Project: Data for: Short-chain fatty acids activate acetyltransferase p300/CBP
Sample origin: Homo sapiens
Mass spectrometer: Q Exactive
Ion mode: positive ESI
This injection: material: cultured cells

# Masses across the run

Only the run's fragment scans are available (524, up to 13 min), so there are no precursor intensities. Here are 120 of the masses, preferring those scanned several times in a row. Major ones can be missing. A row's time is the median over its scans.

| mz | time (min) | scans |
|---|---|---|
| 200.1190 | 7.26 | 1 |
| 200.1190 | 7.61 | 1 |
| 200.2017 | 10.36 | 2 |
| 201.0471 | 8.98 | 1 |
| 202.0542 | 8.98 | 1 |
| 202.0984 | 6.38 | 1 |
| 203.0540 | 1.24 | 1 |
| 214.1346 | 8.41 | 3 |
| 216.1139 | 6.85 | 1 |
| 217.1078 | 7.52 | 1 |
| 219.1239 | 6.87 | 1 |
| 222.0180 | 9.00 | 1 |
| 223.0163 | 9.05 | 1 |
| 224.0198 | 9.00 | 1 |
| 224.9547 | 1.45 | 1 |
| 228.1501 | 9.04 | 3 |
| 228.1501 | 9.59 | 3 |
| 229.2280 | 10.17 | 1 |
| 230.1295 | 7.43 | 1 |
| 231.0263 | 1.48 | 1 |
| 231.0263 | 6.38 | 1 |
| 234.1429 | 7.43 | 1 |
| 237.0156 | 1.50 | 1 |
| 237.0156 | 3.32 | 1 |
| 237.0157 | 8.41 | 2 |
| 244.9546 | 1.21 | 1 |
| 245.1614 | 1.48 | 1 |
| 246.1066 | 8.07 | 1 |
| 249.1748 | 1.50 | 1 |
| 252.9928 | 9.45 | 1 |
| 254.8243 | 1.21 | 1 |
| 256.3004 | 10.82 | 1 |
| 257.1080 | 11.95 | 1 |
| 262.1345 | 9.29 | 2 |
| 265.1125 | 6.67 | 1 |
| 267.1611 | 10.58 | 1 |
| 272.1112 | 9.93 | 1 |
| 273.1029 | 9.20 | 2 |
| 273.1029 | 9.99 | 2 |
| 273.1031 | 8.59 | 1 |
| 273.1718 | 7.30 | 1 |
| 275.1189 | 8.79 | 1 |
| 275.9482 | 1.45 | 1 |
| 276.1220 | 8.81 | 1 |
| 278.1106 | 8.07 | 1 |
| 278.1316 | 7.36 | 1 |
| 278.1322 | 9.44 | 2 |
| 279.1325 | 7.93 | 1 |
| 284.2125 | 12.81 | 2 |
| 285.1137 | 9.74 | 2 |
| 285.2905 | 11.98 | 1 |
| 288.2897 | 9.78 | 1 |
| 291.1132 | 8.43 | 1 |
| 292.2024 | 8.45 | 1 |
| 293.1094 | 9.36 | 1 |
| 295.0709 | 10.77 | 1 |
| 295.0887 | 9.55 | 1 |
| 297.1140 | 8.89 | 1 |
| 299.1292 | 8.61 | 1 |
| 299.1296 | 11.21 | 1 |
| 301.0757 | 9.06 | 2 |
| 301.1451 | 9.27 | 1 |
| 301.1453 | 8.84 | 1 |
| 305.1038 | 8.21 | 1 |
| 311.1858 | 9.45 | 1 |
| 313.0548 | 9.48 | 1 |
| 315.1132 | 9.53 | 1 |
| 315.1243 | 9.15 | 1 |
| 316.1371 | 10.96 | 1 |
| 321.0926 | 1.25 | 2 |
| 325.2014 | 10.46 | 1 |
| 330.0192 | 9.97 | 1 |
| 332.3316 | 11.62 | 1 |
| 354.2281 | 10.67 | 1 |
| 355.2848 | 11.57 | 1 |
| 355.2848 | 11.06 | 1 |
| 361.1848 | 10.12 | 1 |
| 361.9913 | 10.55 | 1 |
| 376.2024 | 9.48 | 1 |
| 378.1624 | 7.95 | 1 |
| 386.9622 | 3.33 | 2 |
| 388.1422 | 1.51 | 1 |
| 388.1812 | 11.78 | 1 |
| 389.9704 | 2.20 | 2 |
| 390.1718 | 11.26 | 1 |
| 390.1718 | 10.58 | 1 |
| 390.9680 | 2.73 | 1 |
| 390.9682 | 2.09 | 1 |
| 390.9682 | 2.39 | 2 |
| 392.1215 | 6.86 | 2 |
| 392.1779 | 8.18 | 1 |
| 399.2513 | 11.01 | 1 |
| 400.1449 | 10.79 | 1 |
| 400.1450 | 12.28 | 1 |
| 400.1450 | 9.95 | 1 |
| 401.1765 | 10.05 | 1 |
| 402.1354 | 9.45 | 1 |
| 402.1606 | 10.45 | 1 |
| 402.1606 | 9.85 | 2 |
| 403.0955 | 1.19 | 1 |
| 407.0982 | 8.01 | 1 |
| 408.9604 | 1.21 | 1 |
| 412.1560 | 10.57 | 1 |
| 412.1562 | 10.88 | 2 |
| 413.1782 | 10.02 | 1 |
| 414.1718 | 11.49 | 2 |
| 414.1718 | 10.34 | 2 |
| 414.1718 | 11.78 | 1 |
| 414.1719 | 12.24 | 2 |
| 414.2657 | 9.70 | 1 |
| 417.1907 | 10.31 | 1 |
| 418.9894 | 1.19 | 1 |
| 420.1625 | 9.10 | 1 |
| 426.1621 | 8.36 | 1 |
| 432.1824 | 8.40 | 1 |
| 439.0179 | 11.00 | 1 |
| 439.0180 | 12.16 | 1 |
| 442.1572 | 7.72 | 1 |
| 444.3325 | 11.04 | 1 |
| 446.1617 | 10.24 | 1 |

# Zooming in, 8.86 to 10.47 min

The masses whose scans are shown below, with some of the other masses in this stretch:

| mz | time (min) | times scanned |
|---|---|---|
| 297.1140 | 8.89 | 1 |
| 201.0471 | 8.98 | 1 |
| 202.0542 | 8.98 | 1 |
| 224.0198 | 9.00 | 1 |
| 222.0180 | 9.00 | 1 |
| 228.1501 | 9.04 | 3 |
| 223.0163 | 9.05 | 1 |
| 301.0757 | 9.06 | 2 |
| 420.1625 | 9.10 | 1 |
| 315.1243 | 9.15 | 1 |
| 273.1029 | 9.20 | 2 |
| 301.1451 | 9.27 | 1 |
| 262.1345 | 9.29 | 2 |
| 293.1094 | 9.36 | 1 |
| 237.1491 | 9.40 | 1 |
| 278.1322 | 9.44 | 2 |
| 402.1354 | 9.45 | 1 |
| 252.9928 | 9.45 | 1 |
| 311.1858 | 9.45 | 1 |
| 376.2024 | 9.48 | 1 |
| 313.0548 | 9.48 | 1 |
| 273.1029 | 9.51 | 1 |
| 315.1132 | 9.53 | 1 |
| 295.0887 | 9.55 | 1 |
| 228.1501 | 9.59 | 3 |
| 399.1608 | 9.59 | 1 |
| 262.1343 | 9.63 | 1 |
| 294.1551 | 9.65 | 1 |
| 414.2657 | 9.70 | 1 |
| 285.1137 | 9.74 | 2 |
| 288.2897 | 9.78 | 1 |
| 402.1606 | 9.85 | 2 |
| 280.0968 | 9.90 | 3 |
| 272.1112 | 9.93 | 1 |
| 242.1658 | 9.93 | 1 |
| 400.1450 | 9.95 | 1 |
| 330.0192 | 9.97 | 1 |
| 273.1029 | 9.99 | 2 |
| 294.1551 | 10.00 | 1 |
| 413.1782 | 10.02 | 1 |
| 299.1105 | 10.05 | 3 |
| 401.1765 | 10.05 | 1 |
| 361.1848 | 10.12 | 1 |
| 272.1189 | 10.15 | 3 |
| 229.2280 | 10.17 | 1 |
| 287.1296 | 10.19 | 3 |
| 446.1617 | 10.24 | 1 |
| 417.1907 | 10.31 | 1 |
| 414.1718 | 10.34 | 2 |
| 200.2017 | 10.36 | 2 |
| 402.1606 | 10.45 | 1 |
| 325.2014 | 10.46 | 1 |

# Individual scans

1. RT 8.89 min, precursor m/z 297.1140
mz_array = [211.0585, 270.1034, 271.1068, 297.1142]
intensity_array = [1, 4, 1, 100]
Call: Best ion formula, uncertain: C19H13N4+.
Assigned peaks: m/z 297.1142 C19H13N4+ (precursor); m/z 270.1034 C18H12N3+

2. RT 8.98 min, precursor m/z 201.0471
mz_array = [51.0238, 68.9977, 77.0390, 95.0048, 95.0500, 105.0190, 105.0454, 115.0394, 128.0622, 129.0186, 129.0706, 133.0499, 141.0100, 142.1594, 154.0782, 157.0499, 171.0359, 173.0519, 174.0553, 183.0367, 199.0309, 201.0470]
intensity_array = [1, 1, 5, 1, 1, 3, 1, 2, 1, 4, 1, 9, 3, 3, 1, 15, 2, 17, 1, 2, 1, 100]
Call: Best ion formula, uncertain: C12H10OP+. A better scan would help confirm this.

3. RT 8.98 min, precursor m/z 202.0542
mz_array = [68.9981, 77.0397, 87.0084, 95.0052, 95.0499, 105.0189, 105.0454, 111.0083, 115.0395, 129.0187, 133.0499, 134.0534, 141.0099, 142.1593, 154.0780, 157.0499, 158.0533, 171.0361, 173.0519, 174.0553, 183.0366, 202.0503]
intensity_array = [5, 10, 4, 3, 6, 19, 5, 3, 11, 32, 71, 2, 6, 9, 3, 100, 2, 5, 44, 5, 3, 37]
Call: Fragments with one fitting formula: 115.0395 C5H7O3+, 95.0499 C6H7O+.

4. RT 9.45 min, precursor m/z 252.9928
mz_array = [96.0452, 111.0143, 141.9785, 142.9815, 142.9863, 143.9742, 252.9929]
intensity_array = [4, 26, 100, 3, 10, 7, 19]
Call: Tentatively 2-(pyridin-2-yltrisulfanyl)pyridine, c1ccc(SSSc2ccccn2)nc1 (C10H8N2S3, [M+H]+). Likely class: Pyridines and derivatives.
Assigned peaks: m/z 252.9929 C10H9N2S3+ (precursor); m/z 141.9785 C5H4NS2+; m/z 111.0143 C5H5NS+•
Ranked candidates for C10H8N2S3 [M+H]+: 2-(pyridin-2-yltrisulfanyl)pyridine, c1ccc(SSSc2ccccn2)nc1, p=52%; 3-(pyridin-3-yltrisulfanyl)pyridine, c1cncc(SSSc2cccnc2)c1, p=4%; 4-(pyridin-4-yltrisulfanyl)pyridine, c1cc(SSSc2ccncc2)ccn1, p=3%; other, p=41%

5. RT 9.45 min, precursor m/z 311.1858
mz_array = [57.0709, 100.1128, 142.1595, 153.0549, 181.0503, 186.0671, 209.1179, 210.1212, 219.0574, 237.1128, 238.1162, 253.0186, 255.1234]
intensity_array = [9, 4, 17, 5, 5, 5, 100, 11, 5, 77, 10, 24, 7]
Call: Best ion formula, uncertain: C17H27O5+. The call may need more than this one scan.
Assigned peaks: m/z 255.1234 C13H19O5+; m/z 237.1128 C13H17O4+; m/z 209.1179 C12H17O3+; m/z 181.0503 C9H9O4+; m/z 153.0549 C8H9O3+; m/z 57.0709 C4H9+

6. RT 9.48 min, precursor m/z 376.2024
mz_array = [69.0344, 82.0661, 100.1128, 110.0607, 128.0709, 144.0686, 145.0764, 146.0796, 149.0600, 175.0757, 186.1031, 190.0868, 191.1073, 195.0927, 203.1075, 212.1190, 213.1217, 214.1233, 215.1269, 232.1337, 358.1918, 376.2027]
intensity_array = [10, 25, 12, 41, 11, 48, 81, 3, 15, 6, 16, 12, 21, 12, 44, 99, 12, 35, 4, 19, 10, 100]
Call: Formula candidates: C23H26N3O2+, score 0.78; C15H30N5O4S+, score 0.08. If right, neutral C23H25N3O2, [M+H]+. Under C23H26N3O2+: fragment formulas: 358.1918 C23H24N3O+, 232.1337 C14H18NO2+, 214.1233 C14H16NO+, 212.1190 C13H14N3+, 203.1075 C13H15O2+, 195.0927 C13H11N2+, 191.1073 C12H15O2+, 190.0868 C11H12NO2+, 186.1031 C11H12N3+, 175.0757 C11H11O2+, 149.0600 C9H9O2+, 145.0764 C9H9N2+, 128.0709 C6H10NO2+, 110.0607 C6H8NO+, 100.1128 C6H14N+, 82.0661 C5H8N+, 69.0344 C4H5O+. Losses from the precursor: H2O to 358.1918.

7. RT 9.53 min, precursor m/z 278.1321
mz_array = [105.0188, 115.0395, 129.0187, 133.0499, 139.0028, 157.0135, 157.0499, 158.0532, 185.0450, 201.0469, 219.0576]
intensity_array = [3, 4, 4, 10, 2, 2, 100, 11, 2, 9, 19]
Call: [M+H]+ of C12H20O7, probably Triethyl citrate, CCOC(=O)CC(O)(CC(=O)OCC)C(=O)OCC. Likely class: Carboxylic acids and derivatives. The selected precursor is its M+1 isotope peak.

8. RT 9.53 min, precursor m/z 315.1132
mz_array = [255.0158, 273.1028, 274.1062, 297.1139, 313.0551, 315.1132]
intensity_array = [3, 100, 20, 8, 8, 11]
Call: Formula candidates: C20H15N2O2+, score 0.22. Losses from the precursor: C2H2O to 273.1028.

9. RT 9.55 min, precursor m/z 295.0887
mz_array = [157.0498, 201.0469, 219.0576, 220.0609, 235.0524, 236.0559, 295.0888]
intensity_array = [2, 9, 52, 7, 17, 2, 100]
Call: [M+H]+ of C18H15O2P, probably O=P(Oc1ccccc1)(c1ccccc1)c1ccccc1. Likely class: Benzene and substituted derivatives.
Assigned peaks: m/z 295.0888 C18H16O2P+ (precursor); m/z 219.0576 C12H12O2P+
Ranked candidates for C18H15O2P [M+H]+: O=P(Oc1ccccc1)(c1ccccc1)c1ccccc1, p=74%; other, p=26%

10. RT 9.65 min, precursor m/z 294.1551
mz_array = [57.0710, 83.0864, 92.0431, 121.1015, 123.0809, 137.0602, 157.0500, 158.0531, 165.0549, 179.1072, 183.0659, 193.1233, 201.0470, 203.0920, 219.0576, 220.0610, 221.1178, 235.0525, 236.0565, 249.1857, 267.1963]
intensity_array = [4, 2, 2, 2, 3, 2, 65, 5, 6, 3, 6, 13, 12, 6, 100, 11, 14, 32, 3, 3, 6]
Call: Best ion formula, uncertain: C12H24NO7+. Some main peaks are unassigned, so the spectrum may be mixed.

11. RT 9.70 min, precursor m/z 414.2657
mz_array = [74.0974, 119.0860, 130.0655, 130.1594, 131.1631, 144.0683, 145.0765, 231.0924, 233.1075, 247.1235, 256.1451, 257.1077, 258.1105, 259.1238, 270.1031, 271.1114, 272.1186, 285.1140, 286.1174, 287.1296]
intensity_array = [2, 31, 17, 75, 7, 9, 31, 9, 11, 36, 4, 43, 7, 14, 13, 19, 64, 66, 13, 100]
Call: Fragments with one fitting formula: 145.0765 C9H9N2+, 130.1594 C8H20N+, 130.0655 C9H8N+, 119.0860 C9H11+.

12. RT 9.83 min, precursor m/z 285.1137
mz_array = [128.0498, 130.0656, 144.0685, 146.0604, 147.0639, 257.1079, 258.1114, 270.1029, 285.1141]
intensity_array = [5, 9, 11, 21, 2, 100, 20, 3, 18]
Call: Best ion formula, uncertain: C18H13N4+.

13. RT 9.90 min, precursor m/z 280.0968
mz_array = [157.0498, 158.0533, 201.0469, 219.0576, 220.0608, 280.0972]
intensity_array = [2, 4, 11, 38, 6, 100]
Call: Best ion formula, uncertain: C18H16OP+. The selected precursor is its M+1 isotope peak.

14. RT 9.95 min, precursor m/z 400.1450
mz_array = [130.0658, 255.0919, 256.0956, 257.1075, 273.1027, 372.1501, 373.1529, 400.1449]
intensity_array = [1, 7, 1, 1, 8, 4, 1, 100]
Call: Formula candidates: C27H18N3O+, score 0.40. Losses from the precursor: CO to 372.1501. Fragments with one fitting formula: 130.0658 C9H8N+.

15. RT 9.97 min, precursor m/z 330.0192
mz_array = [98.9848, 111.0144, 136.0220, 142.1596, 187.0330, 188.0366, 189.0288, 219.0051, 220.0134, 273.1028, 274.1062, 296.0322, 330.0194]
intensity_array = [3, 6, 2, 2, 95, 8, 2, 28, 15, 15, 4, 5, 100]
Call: Best ion formula, uncertain: C15H12N3S3+.
Assigned peaks: m/z 330.0194 C15H12N3S3+ (precursor); m/z 296.0322 C15H10N3S2+; m/z 220.0134 C10H8N2S2+•; m/z 219.0051 C10H7N2S2+; m/z 187.0330 C10H7N2S+

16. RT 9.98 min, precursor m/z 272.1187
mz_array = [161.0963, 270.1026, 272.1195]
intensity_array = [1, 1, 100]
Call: Ion formula C18H14N3+; adduct and structure open. A better scan would help confirm this.

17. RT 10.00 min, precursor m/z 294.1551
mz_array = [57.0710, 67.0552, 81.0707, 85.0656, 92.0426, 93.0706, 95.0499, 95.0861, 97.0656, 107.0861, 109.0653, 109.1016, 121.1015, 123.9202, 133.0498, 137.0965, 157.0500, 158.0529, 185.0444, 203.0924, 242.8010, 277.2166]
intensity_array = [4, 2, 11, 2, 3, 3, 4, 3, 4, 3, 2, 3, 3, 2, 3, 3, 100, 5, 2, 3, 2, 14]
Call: [M+NH4]+ of C12H20O7, probably Triethyl citrate, CCOC(=O)CC(O)(CC(=O)OCC)C(=O)OCC. Likely class: Carboxylic acids and derivatives.
Assigned peaks: m/z 157.0500 C7H9O4+; m/z 95.0499 C6H7O+; m/z 81.0707 C6H9+; m/z 57.0710 C4H9+
Ranked candidates for C12H20O7 [M+NH4]+: Triethyl citrate, CCOC(=O)CC(O)(CC(=O)OCC)C(=O)OCC, p=90%; other, p=10%

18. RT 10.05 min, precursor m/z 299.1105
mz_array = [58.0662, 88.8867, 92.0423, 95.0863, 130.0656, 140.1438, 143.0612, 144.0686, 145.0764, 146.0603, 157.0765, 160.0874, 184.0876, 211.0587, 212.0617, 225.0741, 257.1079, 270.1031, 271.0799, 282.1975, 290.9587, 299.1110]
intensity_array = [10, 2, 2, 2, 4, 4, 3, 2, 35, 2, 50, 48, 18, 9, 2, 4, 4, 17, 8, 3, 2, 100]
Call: Ion formula C12H20NaO7+; adduct and structure open. A better scan would help confirm this.

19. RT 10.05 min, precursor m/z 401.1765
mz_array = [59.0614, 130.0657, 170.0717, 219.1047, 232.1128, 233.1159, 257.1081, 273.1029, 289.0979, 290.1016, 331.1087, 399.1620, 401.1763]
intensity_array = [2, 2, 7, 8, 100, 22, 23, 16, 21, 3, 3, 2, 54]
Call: Formula candidates: C19H25N6O2S+, score 0.13. Fragments with one fitting formula: 170.0717 C10H8N3+.

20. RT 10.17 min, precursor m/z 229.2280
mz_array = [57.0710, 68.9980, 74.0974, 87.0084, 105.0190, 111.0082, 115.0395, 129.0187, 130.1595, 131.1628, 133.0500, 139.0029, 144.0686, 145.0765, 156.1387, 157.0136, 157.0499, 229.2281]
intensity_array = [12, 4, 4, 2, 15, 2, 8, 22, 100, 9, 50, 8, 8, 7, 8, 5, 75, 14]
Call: Likely formula C13H28N2O ([M+H]+, ion C13H29N2O+). Some main peaks are unassigned, so the spectrum may be mixed.

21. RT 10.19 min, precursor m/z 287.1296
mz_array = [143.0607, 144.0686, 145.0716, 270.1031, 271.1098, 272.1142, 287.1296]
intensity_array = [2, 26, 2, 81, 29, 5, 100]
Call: Best ion formula, uncertain: C18H15N4+.
Assigned peaks: m/z 287.1296 C18H15N4+ (precursor); m/z 270.1031 C18H12N3+; m/z 144.0686 C9H8N2+•
Ranked candidates for C18H14N4 [M+H]+: Nc1ccc(-c2ccc(N)c3cccnc23)c2ncccc12 (in silico), p=11%; other, p=89%

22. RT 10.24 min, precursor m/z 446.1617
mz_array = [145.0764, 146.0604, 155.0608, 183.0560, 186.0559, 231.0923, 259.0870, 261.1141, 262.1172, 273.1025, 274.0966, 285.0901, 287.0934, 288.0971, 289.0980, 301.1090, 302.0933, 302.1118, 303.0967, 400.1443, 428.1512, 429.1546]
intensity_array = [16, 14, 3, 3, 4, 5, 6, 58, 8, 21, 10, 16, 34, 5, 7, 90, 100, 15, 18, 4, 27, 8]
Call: Formula candidates: C19H24N7O4S+, score 0.10. Losses from the precursor: H2O to 428.1512. Fragments with one fitting formula: 145.0764 C9H9N2+.

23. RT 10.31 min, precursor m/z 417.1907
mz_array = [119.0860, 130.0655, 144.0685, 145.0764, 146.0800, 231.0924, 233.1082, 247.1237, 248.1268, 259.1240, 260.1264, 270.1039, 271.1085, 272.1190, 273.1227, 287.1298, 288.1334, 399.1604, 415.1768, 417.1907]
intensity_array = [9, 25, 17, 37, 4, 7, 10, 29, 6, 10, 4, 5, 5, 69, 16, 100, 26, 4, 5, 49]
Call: Fragments with one fitting formula: 145.0764 C9H9N2+, 130.0655 C9H8N+, 119.0860 C9H11+.

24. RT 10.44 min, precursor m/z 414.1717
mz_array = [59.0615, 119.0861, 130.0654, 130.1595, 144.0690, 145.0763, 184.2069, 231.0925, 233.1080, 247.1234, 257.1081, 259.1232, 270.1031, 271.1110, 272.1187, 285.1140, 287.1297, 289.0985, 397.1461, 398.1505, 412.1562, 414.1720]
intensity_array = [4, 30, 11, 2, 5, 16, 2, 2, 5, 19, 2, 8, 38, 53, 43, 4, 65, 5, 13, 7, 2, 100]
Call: Formula candidates: C24H26ClN3Na+, score 0.18. Losses from the precursor: NH3 to 397.1461. Fragments with one fitting formula: 145.0763 C9H9N2+, 130.0654 C9H8N+, 119.0861 C9H11+.

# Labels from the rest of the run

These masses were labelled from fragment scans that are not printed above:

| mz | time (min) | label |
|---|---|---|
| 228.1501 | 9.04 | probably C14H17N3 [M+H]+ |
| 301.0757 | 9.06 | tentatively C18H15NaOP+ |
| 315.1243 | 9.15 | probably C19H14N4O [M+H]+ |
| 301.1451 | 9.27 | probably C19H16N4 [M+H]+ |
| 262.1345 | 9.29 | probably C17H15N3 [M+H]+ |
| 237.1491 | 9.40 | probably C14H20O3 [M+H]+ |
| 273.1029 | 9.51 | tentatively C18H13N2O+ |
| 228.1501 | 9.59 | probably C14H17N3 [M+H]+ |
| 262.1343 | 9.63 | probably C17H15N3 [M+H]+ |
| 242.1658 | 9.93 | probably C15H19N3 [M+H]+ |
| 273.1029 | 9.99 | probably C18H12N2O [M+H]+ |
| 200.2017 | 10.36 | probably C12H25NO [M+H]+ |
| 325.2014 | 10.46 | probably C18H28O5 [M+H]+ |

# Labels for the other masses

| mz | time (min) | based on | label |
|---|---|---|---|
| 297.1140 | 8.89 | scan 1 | tentatively C19H13N4+ |
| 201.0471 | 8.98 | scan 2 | tentatively C12H10OP+ |
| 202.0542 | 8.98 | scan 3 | not assigned |
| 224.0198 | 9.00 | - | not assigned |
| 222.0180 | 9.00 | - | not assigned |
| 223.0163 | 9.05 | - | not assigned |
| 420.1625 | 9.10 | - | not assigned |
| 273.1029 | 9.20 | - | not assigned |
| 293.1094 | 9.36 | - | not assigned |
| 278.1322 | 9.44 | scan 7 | perhaps an isotope peak of C12H21O7+ |
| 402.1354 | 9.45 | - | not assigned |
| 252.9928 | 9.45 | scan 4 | tentatively 2-(pyridin-2-yltrisulfanyl)pyridine, C10H8N2S3 [M+H]+ |
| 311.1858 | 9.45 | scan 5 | tentatively C17H27O5+ |
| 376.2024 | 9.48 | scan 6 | not assigned |
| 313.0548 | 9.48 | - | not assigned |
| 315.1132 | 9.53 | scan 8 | not assigned |
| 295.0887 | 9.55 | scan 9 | likely O=P(Oc1ccccc1)(c1ccccc1)c1ccccc1, C18H15O2P [M+H]+, usually a lab contaminant |
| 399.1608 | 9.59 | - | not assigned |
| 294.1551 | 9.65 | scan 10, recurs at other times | tentatively C12H24NO7+ (the spectrum may be mixed) (perhaps background, or a peak's tail) |
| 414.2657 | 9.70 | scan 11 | not assigned |
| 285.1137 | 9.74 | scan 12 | tentatively C18H13N4+ |
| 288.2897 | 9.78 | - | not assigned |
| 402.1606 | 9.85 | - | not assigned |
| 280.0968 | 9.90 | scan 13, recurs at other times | perhaps an isotope peak of C18H16OP+ (perhaps background, or a peak's tail) |
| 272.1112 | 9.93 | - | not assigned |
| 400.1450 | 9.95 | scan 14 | not assigned |
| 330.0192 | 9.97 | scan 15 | tentatively C15H12N3S3+ |
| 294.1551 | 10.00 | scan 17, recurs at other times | likely Triethyl citrate, C12H20O7 [M+NH4]+, usually a lab contaminant (perhaps background, or a peak's tail) |
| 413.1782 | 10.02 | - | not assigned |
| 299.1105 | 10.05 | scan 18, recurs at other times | probably C12H20NaO7+ (perhaps background, or a peak's tail) |
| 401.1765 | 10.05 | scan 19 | not assigned |
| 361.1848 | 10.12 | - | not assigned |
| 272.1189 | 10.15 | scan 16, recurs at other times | probably C18H14N3+ (perhaps background, or a peak's tail) |
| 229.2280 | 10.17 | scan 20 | probably C13H28N2O [M+H]+ (the spectrum may be mixed) |
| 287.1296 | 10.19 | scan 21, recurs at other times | tentatively C18H15N4+ (perhaps background, or a peak's tail) |
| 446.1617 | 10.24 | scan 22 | not assigned |
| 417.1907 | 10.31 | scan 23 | not assigned |
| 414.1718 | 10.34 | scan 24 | not assigned |
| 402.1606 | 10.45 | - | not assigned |